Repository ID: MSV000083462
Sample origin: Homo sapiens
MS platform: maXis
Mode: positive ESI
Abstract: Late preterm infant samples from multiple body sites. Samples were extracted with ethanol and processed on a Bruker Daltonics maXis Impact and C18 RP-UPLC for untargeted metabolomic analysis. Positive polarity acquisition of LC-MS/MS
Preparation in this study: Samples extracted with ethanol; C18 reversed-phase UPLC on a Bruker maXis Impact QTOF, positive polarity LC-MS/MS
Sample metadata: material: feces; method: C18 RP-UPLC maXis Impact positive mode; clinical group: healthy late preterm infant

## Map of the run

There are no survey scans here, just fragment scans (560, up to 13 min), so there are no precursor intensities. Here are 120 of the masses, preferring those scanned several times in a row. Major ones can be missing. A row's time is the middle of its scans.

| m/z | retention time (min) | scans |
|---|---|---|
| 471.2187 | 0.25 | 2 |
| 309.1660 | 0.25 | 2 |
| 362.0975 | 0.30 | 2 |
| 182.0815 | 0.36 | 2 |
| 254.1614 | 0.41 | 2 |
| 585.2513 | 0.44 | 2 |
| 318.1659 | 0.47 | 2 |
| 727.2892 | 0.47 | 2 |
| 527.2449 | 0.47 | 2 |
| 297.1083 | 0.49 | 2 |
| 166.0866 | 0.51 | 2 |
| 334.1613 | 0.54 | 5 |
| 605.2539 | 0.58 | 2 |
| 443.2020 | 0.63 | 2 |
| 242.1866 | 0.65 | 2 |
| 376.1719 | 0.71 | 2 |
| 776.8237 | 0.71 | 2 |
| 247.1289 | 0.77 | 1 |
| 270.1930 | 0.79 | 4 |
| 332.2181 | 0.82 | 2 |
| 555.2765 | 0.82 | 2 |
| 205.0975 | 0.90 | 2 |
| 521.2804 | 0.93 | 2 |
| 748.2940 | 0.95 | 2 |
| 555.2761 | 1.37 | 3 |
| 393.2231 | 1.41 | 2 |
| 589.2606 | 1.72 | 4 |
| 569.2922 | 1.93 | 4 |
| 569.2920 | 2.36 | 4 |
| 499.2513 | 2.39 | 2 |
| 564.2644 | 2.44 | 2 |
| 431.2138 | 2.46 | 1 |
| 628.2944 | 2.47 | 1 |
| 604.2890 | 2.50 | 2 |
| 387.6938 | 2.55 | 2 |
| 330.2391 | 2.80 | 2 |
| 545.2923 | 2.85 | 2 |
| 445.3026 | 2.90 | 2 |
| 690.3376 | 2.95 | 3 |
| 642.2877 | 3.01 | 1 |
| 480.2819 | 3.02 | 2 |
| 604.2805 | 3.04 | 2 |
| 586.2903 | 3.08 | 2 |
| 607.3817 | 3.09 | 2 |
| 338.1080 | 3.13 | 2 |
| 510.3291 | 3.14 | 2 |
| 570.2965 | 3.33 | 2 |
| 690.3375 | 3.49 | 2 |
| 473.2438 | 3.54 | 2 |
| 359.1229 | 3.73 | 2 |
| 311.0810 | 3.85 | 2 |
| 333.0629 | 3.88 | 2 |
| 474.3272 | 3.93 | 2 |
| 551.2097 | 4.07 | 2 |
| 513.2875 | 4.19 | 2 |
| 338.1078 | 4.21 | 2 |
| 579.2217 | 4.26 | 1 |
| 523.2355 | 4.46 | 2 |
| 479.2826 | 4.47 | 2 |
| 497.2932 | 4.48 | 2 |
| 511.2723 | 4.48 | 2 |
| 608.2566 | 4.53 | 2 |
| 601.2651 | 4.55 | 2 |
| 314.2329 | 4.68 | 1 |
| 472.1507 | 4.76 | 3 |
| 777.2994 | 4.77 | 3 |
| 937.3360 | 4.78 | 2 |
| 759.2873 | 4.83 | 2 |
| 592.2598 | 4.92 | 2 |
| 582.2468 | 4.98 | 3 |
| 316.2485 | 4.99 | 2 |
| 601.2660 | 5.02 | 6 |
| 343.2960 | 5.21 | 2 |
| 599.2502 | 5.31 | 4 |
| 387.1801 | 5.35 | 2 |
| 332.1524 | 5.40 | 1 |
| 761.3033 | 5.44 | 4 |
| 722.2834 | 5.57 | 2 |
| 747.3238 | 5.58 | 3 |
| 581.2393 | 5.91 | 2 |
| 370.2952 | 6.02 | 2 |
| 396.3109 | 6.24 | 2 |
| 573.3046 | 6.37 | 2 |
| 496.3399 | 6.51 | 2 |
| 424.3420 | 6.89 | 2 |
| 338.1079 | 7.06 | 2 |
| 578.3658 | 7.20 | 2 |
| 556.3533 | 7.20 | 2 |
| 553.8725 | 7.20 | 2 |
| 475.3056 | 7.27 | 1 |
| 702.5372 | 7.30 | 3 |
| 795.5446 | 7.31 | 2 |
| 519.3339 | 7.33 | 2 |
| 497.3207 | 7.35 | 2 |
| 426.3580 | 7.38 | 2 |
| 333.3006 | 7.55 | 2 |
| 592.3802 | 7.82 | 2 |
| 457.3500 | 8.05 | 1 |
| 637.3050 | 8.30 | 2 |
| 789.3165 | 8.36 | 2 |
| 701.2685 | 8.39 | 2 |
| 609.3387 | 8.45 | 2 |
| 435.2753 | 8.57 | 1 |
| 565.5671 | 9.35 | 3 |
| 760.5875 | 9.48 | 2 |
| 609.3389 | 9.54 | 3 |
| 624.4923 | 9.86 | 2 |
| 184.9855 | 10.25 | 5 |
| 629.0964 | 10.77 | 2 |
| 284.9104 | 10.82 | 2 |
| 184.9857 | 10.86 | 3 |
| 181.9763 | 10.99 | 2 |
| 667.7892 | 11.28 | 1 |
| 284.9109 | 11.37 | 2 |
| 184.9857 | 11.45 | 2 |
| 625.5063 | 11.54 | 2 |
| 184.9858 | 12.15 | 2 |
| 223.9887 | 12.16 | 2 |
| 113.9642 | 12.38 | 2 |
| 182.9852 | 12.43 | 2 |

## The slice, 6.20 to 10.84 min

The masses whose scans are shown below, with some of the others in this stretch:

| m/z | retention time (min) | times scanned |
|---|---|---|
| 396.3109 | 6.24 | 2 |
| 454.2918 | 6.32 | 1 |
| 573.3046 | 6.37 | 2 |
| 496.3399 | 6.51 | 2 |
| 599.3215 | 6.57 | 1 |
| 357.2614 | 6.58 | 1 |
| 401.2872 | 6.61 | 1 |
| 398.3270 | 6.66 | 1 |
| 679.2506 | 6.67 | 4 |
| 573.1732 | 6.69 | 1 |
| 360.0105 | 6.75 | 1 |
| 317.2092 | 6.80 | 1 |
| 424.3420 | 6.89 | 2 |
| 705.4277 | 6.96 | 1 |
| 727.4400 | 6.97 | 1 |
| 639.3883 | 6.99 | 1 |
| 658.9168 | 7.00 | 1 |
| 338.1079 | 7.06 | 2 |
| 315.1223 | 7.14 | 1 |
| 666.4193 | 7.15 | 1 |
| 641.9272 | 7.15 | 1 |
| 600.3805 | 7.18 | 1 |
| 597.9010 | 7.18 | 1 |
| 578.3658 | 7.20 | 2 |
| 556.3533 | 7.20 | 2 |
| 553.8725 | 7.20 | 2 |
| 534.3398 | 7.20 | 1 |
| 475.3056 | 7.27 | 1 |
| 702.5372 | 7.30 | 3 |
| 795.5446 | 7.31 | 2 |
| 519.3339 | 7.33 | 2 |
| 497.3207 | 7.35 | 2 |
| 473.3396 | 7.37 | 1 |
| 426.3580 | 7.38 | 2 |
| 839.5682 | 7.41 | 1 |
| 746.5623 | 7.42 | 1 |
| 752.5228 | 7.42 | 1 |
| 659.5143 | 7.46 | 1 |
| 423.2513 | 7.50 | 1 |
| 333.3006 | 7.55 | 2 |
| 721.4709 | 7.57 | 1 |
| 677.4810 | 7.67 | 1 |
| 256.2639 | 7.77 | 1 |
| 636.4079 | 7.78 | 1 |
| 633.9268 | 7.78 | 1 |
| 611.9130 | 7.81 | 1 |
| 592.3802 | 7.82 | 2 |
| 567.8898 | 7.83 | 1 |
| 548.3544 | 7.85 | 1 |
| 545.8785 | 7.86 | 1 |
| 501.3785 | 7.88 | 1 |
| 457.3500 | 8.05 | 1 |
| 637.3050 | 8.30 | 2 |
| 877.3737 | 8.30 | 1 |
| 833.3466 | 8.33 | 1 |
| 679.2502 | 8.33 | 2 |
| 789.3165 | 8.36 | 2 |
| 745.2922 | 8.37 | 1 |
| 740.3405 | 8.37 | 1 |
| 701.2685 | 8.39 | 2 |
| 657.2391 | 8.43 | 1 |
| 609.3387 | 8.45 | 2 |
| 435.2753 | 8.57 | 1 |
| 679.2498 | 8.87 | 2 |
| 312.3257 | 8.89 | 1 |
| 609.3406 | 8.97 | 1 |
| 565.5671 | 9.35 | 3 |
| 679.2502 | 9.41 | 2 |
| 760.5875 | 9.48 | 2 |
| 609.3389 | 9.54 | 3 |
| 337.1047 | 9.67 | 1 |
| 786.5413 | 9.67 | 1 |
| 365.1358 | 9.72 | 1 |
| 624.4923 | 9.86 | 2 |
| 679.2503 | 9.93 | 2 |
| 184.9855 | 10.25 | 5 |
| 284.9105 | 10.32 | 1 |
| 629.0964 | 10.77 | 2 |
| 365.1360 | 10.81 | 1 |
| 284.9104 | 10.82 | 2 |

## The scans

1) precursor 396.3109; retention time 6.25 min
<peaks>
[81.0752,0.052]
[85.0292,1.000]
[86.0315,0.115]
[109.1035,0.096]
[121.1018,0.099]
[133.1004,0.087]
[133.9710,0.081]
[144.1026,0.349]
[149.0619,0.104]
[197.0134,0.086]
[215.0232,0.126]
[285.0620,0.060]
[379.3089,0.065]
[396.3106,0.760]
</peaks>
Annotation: Ion formula C23H42NO4+; adduct and structure open. Likely class: Fatty Acyls.
Peak formulas, by exact mass: 85.0292: C4H5O2+ | 121.1018: C9H13+ | 133.1004: C10H13+ | 144.1026: C7H14NO2+ | 149.0619: C9H9O2+ | 396.3106: C23H42NO4+ precursor

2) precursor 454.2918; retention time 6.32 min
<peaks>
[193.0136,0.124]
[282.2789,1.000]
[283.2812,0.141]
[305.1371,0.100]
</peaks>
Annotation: Tentatively GPNAE 16:0, CCCCCCCCCCCCCCCC(=O)NCCOP(=O)(O)OCC(O)CO or a related isomer (C21H44NO7P, [M+H]+). Likely class: Glycerophospholipids.
Peak formulas, by exact mass: 282.2789: C18H36NO+

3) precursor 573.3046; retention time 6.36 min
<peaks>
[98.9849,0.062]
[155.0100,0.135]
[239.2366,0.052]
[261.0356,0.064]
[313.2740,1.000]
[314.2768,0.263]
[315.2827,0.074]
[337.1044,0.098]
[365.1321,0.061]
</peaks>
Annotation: Probably LPI 16:0, C25H49O12P, as [M+H]+.
Peak formulas, by exact mass: 98.9849: H4O4P+ | 155.0100: C3H8O5P+ | 239.2366: C16H31O+ | 313.2740: C19H37O3+

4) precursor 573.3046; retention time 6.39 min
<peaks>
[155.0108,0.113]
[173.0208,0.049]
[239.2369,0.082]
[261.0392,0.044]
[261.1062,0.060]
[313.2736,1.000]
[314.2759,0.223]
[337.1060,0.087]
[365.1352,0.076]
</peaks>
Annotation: Probably LPI 16:0, C25H49O12P, as [M+H]+.
Peak formulas, by exact mass: 155.0108: C3H8O5P+ | 173.0208: C3H10O6P+ | 239.2369: C16H31O+ | 313.2736: C19H37O3+

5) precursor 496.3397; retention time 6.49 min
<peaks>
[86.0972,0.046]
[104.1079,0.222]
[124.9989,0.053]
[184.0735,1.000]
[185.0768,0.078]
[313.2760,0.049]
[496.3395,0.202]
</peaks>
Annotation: lysophosphatidylcholine; LPC 16:0; C24H50NO7P; [M+H]+. The spectrum gives chain length, not branching or attachment site.
Peak formulas, by exact mass: 86.0972: C5H12N+ | 104.1079: C5H14NO+ | 124.9989: C2H6O4P+ | 184.0735: C5H15NO4P+ | 313.2760: C19H37O3+ | 496.3395: C24H51NO7P+ precursor

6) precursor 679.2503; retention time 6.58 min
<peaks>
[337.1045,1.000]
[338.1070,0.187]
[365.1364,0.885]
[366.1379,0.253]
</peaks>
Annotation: Ion formula probably C38H40NaO10+. This ion alone may not settle the call.

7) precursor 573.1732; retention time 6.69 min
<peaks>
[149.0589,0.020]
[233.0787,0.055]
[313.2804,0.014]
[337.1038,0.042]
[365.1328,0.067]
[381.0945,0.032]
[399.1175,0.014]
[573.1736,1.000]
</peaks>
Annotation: C30H30NaO10+; most likely C30H30O10 as [M+Na]+. No structure assigned. This scan alone may not settle the call.
Structure candidates for C30H30O10 [M+Na]+, most likely first: O=C(OCCOCCOC(=O)c1ccccc1C(=O)OCCOCCOC(=O)c1ccccc1)c1ccccc1 (in silico), p=13% | not listed, p=87%
Peak formulas, by exact mass: 399.1175: C23H20NaO5+ | 573.1736: C30H30NaO10+ precursor

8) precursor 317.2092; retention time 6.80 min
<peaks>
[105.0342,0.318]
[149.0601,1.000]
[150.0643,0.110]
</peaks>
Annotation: A weak lead: FA 18:3;O, C18H30O3, [M+Na]+. This ion alone may not settle the call.
Peak formulas, by exact mass: 105.0342: C7H5O+ | 149.0601: C9H9O2+

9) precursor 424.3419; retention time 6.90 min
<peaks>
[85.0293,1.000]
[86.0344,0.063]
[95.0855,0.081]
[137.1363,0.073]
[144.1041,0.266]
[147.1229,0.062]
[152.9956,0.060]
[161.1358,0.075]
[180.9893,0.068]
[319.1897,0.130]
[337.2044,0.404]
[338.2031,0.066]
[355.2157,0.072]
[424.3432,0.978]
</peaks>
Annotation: Level 3: CAR 18:2 | C25H45NO4 | [M+H]+.
Peak formulas, by exact mass: 85.0293: C4H5O2+ | 95.0855: C7H11+ | 144.1041: C7H14NO2+ | 424.3432: C25H46NO4+ precursor

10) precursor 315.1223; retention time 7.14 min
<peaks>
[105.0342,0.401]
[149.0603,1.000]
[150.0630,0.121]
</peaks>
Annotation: [M+H]+ of C18H18O5; probably Diethylene glycol dibenzoate, O=C(OCCOCCOC(=O)c1ccccc1)c1ccccc1 or a near isomer.
Structure candidates for C18H18O5 [M+H]+, most likely first: Diethylene glycol dibenzoate, O=C(OCCOCCOC(=O)c1ccccc1)c1ccccc1, p=42% | not listed, p=58%
Peak formulas, by exact mass: 105.0342: C7H5O+ | 149.0603: C9H9O2+

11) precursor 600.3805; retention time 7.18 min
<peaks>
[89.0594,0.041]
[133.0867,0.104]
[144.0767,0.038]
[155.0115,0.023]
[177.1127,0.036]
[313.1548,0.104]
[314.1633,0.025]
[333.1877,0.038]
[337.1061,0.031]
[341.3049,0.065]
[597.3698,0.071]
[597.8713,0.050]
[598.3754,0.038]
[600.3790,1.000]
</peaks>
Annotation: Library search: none. No confident formula. By mass alone: 89.0594 C4H9O2+. Commonly read as 89.0594 (polyethylene glycol unit), though other structures fit.

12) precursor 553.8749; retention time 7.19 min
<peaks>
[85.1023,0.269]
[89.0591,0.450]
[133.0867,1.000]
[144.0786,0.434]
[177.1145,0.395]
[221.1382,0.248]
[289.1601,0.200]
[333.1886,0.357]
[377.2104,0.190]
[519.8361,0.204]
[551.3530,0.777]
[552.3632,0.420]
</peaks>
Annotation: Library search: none. No confident formula. By mass alone: 89.0591 C4H9O2+, 85.1023 C6H13+. Commonly read as 89.0591 (polyethylene glycol unit), though other structures fit.

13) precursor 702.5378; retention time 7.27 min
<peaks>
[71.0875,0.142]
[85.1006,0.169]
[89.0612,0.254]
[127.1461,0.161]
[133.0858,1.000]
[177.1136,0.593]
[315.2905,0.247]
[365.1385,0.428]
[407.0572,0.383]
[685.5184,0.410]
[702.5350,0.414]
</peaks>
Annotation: Ion formula probably C35H76NO12+.
Structure candidates for C35H72O12 [M+NH4]+, most likely first: CCCCCCCCCCCCCOCCOCCOCCOCCOCCOCCOCCOCCOCCOCCOCCO, p=34% | CC(C)CCCCCCCCCCOCCOCCOCCOCCOCCOCCOCCOCCOCCOCCOCCO, p=4% | not listed, p=62%
Peak formulas, by exact mass: 71.0875: C5H11+ | 85.1006: C6H13+ | 89.0612: C4H9O2+ | 133.0858: C6H13O3+ | 177.1136: C8H17O4+ | 315.2905: C19H39O3+ | 685.5184: C35H73O12+ | 702.5350: C35H76NO12+ precursor

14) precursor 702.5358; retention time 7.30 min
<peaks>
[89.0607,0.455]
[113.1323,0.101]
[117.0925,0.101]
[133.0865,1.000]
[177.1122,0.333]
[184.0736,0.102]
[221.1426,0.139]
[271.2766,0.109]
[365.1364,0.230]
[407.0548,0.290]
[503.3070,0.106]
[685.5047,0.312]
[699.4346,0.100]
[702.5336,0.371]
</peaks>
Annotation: Ion formula probably C35H76NO12+.
Structure candidates for C35H72O12 [M+NH4]+, most likely first: CCCCCCCCCCCCCOCCOCCOCCOCCOCCOCCOCCOCCOCCOCCOCCO, p=34% | CC(C)CCCCCCCCCCOCCOCCOCCOCCOCCOCCOCCOCCOCCOCCOCCO, p=4% | not listed, p=62%
Peak formulas, by exact mass: 89.0607: C4H9O2+ | 113.1323: C8H17+ | 117.0925: C6H13O2+ | 133.0865: C6H13O3+ | 177.1122: C8H17O4+ | 503.3070: C22H47O12+ | 685.5047: C35H73O12+ | 702.5336: C35H76NO12+ precursor

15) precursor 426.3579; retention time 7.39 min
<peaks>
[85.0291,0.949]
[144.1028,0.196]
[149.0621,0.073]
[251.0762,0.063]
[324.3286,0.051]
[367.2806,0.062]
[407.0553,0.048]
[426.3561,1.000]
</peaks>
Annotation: Level 3: CAR 18:1 | C25H47NO4 | [M+H]+.
Peak formulas, by exact mass: 85.0291: C4H5O2+ | 144.1028: C7H14NO2+ | 324.3286: C21H42NO+ | 426.3561: C25H48NO4+ precursor

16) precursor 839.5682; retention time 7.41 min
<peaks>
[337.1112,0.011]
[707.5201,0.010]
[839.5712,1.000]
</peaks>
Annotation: Ion formula probably C41H84NaO15+. This scan alone may not settle the call.
Structure candidates for C41H84O15 [M+Na]+, most likely first: CCCCCCCCCCCCCOCCOCCOCCOCCOCCOCCOCCOCCOCCOCCOCCOCCOCCOCCO, p=29% | CC(C)CCCCCCCCCCOCCOCCOCCOCCOCCOCCOCCOCCOCCOCCOCCOCCOCCOCCO, p=3% | not listed, p=68%

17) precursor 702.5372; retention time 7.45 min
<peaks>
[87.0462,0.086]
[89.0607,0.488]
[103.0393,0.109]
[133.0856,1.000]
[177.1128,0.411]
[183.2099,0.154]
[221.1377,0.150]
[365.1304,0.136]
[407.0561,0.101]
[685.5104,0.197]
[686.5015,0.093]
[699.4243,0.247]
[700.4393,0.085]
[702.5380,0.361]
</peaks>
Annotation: C35H76NO12+; most likely C35H72O12 as [M+NH4]+. No structure assigned.
Structure candidates for C35H72O12 [M+NH4]+, most likely first: CCCCCCCCCCCCCOCCOCCOCCOCCOCCOCCOCCOCCOCCOCCOCCO, p=29% | CC(C)CCCCCCCCCCOCCOCCOCCOCCOCCOCCOCCOCCOCCOCCOCCO, p=10% | not listed, p=61%
Peak formulas, by exact mass: 87.0462: C4H7O2+ | 89.0607: C4H9O2+ | 103.0393: C4H7O3+ | 133.0856: C6H13O3+ | 177.1128: C8H17O4+ | 183.2099: C13H27+ | 221.1377: C10H21O5+ | 685.5104: C35H73O12+ | 686.5015: C34H72NO12+ | 702.5380: C35H76NO12+ precursor

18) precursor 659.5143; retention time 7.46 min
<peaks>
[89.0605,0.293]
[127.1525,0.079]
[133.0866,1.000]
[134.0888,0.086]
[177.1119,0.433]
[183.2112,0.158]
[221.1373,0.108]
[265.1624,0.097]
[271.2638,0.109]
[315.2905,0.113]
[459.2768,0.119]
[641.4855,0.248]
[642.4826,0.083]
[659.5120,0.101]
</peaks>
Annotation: Ion formula probably C33H72NO11+. The selected precursor is its M+1 isotope peak.

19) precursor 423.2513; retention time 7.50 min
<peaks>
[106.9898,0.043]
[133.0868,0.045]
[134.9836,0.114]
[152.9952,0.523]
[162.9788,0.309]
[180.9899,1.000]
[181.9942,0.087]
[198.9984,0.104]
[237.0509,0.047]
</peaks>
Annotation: Tentatively dibutyl 2-dibutoxyphosphorylbutanedioate, CCCCOC(=O)CC(C(=O)OCCCC)P(=O)(OCCCC)OCCCC (C20H39O7P, [M+H]+). This scan alone may not settle the call.
Structure candidates for C20H39O7P [M+H]+, most likely first: dibutyl 2-dibutoxyphosphorylbutanedioate, CCCCOC(=O)CC(C(=O)OCCCC)P(=O)(OCCCC)OCCCC, p=58% | not listed, p=42%
Peak formulas, by exact mass: 106.9898: C2H4O3P+ | 133.0868: C6H13O3+ | 134.9836: C3H4O4P+ | 152.9952: C3H6O5P+ | 162.9788: C4H4O5P+ | 180.9899: C4H6O6P+ | 237.0509: C8H14O6P+

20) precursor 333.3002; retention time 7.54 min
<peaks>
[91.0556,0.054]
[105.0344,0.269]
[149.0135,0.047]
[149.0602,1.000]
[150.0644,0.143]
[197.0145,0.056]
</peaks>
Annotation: Ion formula probably C19H41O4+. This scan alone may not settle the call.

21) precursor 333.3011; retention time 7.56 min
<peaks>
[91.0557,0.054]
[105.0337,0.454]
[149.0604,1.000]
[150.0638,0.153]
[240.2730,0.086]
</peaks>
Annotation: Ion formula probably C19H41O4+. This scan alone may not settle the call.

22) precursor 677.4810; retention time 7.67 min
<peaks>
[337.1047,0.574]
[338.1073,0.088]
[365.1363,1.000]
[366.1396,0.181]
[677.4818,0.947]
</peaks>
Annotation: Ion formula probably C34H70NaO11+. This ion alone may not settle the call.

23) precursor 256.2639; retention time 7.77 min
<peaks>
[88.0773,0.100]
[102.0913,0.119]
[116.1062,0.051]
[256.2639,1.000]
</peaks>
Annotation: [M+H]+ of C16H33NO; probably Palmitamide, CCCCCCCCCCCCCCCC(N)=O or a near isomer. Likely class: Fatty Acyls.
Peak formulas, by exact mass: 88.0773: C4H10NO+ | 102.0913: C5H12NO+ | 116.1062: C6H14NO+ | 256.2639: C16H34NO+ precursor

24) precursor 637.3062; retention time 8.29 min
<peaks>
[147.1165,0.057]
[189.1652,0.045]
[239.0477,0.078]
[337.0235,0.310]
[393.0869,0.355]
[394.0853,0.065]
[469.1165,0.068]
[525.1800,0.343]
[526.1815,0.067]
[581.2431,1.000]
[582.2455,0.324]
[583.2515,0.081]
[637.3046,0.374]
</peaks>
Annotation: Ion formula probably C33H51O8P2+.
Structure candidates for C33H50O8P2 [M+H]+, most likely first: CC(C)(C)c1ccc(OP2(=O)OCC3(CO2)COP(=O)(Oc2ccc(C(C)(C)C)cc2C(C)(C)C)OC3)c(C(C)(C)C)c1, p=47% | not listed, p=53%
Peak formulas, by exact mass: 147.1165: C11H15+ | 189.1652: C14H21+ | 393.0869: C15H23O8P2+ | 469.1165: C21H27O8P2+ | 525.1800: C25H35O8P2+ | 581.2431: C29H43O8P2+ | 637.3046: C33H51O8P2+ precursor

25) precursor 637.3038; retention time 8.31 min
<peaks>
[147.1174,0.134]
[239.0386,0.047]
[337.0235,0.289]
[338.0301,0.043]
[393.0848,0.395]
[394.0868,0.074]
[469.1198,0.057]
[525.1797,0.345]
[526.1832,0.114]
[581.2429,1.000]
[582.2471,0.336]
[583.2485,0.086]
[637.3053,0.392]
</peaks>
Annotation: Ion formula probably C33H51O8P2+.
Structure candidates for C33H50O8P2 [M+H]+, most likely first: CC(C)(C)c1ccc(OP2(=O)OCC3(CO2)COP(=O)(Oc2ccc(C(C)(C)C)cc2C(C)(C)C)OC3)c(C(C)(C)C)c1, p=47% | not listed, p=53%
Peak formulas, by exact mass: 147.1174: C11H15+ | 393.0848: C15H23O8P2+ | 469.1198: C21H27O8P2+ | 525.1797: C25H35O8P2+ | 581.2429: C29H43O8P2+ | 637.3053: C33H51O8P2+ precursor

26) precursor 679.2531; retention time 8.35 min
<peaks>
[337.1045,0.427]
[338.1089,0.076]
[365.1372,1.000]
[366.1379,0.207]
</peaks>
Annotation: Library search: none. Ranked ion formulas (unconfirmed): C40H39O10+ 0.17.

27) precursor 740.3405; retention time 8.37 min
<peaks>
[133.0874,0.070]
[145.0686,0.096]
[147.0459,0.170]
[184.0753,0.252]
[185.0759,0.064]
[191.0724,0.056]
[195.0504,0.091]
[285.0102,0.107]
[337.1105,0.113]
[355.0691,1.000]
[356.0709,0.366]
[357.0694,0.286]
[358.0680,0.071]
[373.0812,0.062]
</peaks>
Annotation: Likely siloxane background ion.

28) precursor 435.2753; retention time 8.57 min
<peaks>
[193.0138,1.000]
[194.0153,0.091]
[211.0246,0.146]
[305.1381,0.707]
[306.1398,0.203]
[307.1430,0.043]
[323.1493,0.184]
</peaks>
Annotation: C25H39O6+; most likely C25H38O6 as [M+H]+. No structure assigned. Likely class: Benzene and substituted derivatives. This scan alone may not settle the call.
Structure candidates for C25H38O6 [M+H]+, most likely first: 2,5-bis(2-ethylhexoxycarbonyl)benzoic acid, CCCCC(CC)COC(=O)c1ccc(C(=O)OCC(CC)CCCC)c(C(=O)O)c1, p=9% | 2,4-Di-(2-ethylhexyl) trimellitate, CCCCC(CC)COC(=O)c1ccc(C(=O)O)c(C(=O)OCC(CC)CCCC)c1, p=5% | 3,4-bis(2-ethylhexoxycarbonyl)benzoic acid, CCCCC(CC)COC(=O)c1ccc(C(=O)O)cc1C(=O)OCC(CC)CCCC, p=5% | 2,5-bis(octoxycarbonyl)benzoic acid, CCCCCCCCOC(=O)c1ccc(C(=O)OCCCCCCCC)c(C(=O)O)c1, p=3% | not listed, p=78%
Peak formulas, by exact mass: 193.0138: C9H5O5+ | 211.0246: C9H7O6+ | 305.1381: C17H21O5+ | 323.1493: C17H23O6+

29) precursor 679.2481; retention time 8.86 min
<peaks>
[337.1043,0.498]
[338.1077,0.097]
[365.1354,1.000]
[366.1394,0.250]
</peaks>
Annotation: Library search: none. Ranked ion formulas (unconfirmed): C29H43O18+ 0.21.

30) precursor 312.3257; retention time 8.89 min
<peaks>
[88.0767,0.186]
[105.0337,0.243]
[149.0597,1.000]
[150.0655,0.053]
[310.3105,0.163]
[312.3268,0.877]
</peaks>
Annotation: Ion formula C20H42NO+; adduct and structure open. This scan alone may not settle the call.

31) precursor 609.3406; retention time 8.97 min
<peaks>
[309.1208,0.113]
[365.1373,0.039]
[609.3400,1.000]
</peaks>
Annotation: Ion formula probably C34H50NaO8+. This scan alone may not settle the call.

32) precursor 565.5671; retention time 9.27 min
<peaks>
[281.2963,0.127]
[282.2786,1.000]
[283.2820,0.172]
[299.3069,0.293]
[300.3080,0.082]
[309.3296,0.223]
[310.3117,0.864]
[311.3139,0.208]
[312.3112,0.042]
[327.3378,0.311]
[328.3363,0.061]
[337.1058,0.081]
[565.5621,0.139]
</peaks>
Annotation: [M+H]+ of C36H72N2O2; probably N-[2-(hexadecanoylamino)ethyl]octadecanamide, CCCCCCCCCCCCCCCCCC(=O)NCCNC(=O)CCCCCCCCCCCCCCC or a near isomer. Likely class: Fatty Acyls.
Peak formulas, by exact mass: 281.2963: C18H37N2+ | 282.2786: C18H36NO+ | 299.3069: C18H39N2O+ | 309.3296: C20H41N2+ | 310.3117: C20H40NO+ | 327.3378: C20H43N2O+ | 565.5621: C36H73N2O2+ precursor

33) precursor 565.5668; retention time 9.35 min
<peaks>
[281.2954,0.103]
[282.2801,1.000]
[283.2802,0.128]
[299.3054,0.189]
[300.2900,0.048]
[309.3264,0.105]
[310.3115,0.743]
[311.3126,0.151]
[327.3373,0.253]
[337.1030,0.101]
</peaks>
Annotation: [M+H]+ of C36H72N2O2; probably N-[2-(hexadecanoylamino)ethyl]octadecanamide, CCCCCCCCCCCCCCCCCC(=O)NCCNC(=O)CCCCCCCCCCCCCCC or a near isomer. Likely class: Fatty Acyls.
Peak formulas, by exact mass: 281.2954: C18H37N2+ | 282.2801: C18H36NO+ | 299.3054: C18H39N2O+ | 300.2900: C18H38NO2+ | 309.3264: C20H41N2+ | 310.3115: C20H40NO+ | 327.3373: C20H43N2O+

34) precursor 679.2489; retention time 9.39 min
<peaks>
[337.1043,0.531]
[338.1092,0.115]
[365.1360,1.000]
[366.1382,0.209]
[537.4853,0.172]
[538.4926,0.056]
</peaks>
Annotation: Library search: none. Ranked ion formulas (unconfirmed): C29H43O18+ 0.14.

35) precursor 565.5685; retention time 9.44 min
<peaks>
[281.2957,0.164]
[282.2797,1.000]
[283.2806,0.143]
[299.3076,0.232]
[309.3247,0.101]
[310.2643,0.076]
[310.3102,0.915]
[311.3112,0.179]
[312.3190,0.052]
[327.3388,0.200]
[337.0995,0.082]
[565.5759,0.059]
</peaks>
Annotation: [M+H]+ of C36H72N2O2; probably N-[2-(hexadecanoylamino)ethyl]octadecanamide, CCCCCCCCCCCCCCCCCC(=O)NCCNC(=O)CCCCCCCCCCCCCCC or a near isomer. Likely class: Fatty Acyls.
Peak formulas, by exact mass: 281.2957: C18H37N2+ | 282.2797: C18H36NO+ | 299.3076: C18H39N2O+ | 309.3247: C20H41N2+ | 310.3102: C20H40NO+ | 327.3388: C20H43N2O+

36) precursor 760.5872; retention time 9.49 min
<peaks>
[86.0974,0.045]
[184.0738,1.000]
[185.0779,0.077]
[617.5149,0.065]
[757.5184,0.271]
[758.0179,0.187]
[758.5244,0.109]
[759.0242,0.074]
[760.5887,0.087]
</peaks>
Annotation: Lipid PC 34:1 (C42H82NO8P, [M+H]+); chains and positions are not fixed.
Peak formulas, by exact mass: 86.0974: C5H12N+ | 184.0738: C5H15NO4P+ | 760.5887: C42H83NO8P+ precursor

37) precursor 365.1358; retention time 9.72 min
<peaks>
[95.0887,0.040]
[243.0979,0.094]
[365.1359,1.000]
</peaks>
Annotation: Ion formula probably C20H22NaO5+. This scan alone may not settle the call.
Peak formulas, by exact mass: 243.0979: C13H16NaO3+ | 365.1359: C20H22NaO5+ precursor

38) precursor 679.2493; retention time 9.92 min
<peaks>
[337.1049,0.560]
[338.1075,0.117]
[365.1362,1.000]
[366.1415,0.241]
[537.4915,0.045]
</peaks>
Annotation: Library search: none. Ranked ion formulas (unconfirmed): C29H43O18+ 0.09.

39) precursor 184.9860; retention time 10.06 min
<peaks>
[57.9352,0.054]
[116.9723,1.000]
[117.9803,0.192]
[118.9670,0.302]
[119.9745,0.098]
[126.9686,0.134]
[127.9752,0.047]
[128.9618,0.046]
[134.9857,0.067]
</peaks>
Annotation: Likely inorganic or metal-containing ion.

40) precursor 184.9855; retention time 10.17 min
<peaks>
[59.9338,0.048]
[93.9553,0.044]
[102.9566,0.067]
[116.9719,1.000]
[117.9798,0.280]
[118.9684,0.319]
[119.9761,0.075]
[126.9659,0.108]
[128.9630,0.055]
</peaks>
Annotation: Likely inorganic or metal-containing ion.

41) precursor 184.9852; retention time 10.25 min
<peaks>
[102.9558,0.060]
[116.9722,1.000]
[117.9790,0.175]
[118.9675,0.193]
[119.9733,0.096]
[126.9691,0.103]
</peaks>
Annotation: Likely inorganic or metal-containing ion.

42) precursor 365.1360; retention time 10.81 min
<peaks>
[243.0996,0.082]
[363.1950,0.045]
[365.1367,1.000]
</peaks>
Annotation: Ion formula C20H22NaO5+; adduct and structure open. This scan alone may not settle the call.

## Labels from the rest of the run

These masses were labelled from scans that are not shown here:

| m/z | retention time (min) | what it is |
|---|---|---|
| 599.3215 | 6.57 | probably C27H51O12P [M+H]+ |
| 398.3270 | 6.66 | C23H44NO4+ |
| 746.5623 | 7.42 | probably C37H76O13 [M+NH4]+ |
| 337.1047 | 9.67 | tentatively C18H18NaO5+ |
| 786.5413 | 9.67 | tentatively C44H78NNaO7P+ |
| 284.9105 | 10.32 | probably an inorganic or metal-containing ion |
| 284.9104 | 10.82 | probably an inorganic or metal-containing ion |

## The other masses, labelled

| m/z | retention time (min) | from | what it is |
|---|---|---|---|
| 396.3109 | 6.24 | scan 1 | C23H42NO4+ |
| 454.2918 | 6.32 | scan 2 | tentatively GPNAE 16:0 or an isomer, C21H44NO7P [M+H]+ |
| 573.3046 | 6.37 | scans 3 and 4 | likely LPI 16:0, C25H49O12P [M+H]+ |
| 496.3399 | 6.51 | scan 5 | LPC 16:0, C24H50NO7P [M+H]+ |
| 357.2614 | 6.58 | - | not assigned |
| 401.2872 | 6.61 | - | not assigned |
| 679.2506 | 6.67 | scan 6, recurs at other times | tentatively C38H40NaO10+ (perhaps background, or a peak's tail) |
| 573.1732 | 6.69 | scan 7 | probably C30H30O10 [M+Na]+ |
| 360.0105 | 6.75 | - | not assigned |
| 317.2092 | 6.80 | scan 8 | tentatively FA 18:3;O, C18H30O3 [M+Na]+ |
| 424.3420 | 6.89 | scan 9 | CAR 18:2, C25H45NO4 [M+H]+ |
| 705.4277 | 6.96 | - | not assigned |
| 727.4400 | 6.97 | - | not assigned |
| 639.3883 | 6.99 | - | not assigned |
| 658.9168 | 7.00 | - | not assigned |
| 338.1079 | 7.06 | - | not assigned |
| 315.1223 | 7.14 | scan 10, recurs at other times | likely Diethylene glycol dibenzoate or an isomer, C18H18O5 [M+H]+, usually a lab contaminant (perhaps background, or a peak's tail) |
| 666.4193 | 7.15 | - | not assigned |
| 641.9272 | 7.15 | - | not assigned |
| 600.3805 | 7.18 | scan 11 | not assigned |
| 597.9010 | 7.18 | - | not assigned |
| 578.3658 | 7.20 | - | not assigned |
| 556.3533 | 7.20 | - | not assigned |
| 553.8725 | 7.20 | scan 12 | not assigned |
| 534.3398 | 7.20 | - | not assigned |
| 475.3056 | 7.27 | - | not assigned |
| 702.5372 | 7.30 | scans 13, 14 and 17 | probably C35H72O12 [M+NH4]+ |
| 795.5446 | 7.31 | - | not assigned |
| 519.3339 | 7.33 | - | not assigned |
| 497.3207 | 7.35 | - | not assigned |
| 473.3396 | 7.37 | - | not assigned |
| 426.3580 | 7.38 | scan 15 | CAR 18:1, C25H47NO4 [M+H]+ |
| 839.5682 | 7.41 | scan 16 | tentatively C41H84NaO15+ |
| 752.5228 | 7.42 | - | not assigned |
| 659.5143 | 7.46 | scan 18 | perhaps an isotope peak of C33H72NO11+ |
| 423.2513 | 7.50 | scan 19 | tentatively dibutyl 2-dibutoxyphosphorylbutanedioate, C20H39O7P [M+H]+, usually a lab contaminant |
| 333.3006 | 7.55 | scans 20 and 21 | tentatively C19H41O4+ |
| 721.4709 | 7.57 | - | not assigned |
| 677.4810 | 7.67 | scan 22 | tentatively C34H70NaO11+ |
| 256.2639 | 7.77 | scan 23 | likely Palmitamide or an isomer, C16H33NO [M+H]+, usually a lab contaminant |
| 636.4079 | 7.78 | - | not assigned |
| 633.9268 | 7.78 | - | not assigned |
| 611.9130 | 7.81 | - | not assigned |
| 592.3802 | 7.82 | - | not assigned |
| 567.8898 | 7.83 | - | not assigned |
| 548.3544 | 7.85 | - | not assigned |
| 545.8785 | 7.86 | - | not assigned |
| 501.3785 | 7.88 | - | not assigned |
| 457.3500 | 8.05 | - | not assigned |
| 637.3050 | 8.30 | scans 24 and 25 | tentatively C33H51O8P2+ |
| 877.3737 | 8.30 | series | probably a PEG-type polymer or detergent, one of a series with steps of C2H4O |
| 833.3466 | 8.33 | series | probably a PEG-type polymer or detergent, one of a series with steps of C2H4O |
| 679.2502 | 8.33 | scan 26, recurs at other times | not assigned (perhaps background, or a peak's tail) |
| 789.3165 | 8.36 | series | probably a PEG-type polymer or detergent, one of a series with steps of C2H4O |
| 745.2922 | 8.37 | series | probably a PEG-type polymer or detergent, one of a series with steps of C2H4O |
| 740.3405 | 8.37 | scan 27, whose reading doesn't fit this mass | not assigned |
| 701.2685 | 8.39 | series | probably a PEG-type polymer or detergent, one of a series with steps of C2H4O |
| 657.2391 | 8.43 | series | probably a PEG-type polymer or detergent, one of a series with steps of C2H4O |
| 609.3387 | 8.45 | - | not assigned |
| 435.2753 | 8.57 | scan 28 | probably C25H38O6 [M+H]+ |
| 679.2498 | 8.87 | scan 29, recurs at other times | not assigned (perhaps background, or a peak's tail) |
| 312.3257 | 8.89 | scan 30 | probably C20H42NO+ |
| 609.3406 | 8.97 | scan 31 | tentatively C34H50NaO8+ |
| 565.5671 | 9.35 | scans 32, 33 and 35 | likely N-[2-(hexadecanoylamino)ethyl]octadecanamide or an isomer, C36H72N2O2 [M+H]+, usually a lab contaminant |
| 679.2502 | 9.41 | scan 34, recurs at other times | not assigned (perhaps background, or a peak's tail) |
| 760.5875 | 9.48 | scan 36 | PC 34:1, C42H82NO8P [M+H]+ |
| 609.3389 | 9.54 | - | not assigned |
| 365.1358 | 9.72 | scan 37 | tentatively C20H22NaO5+ |
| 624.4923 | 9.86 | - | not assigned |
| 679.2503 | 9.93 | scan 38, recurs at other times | not assigned (perhaps background, or a peak's tail) |
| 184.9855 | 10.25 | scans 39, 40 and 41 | probably an inorganic or metal-containing ion |
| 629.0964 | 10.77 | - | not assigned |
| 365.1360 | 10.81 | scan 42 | probably C20H22NaO5+ |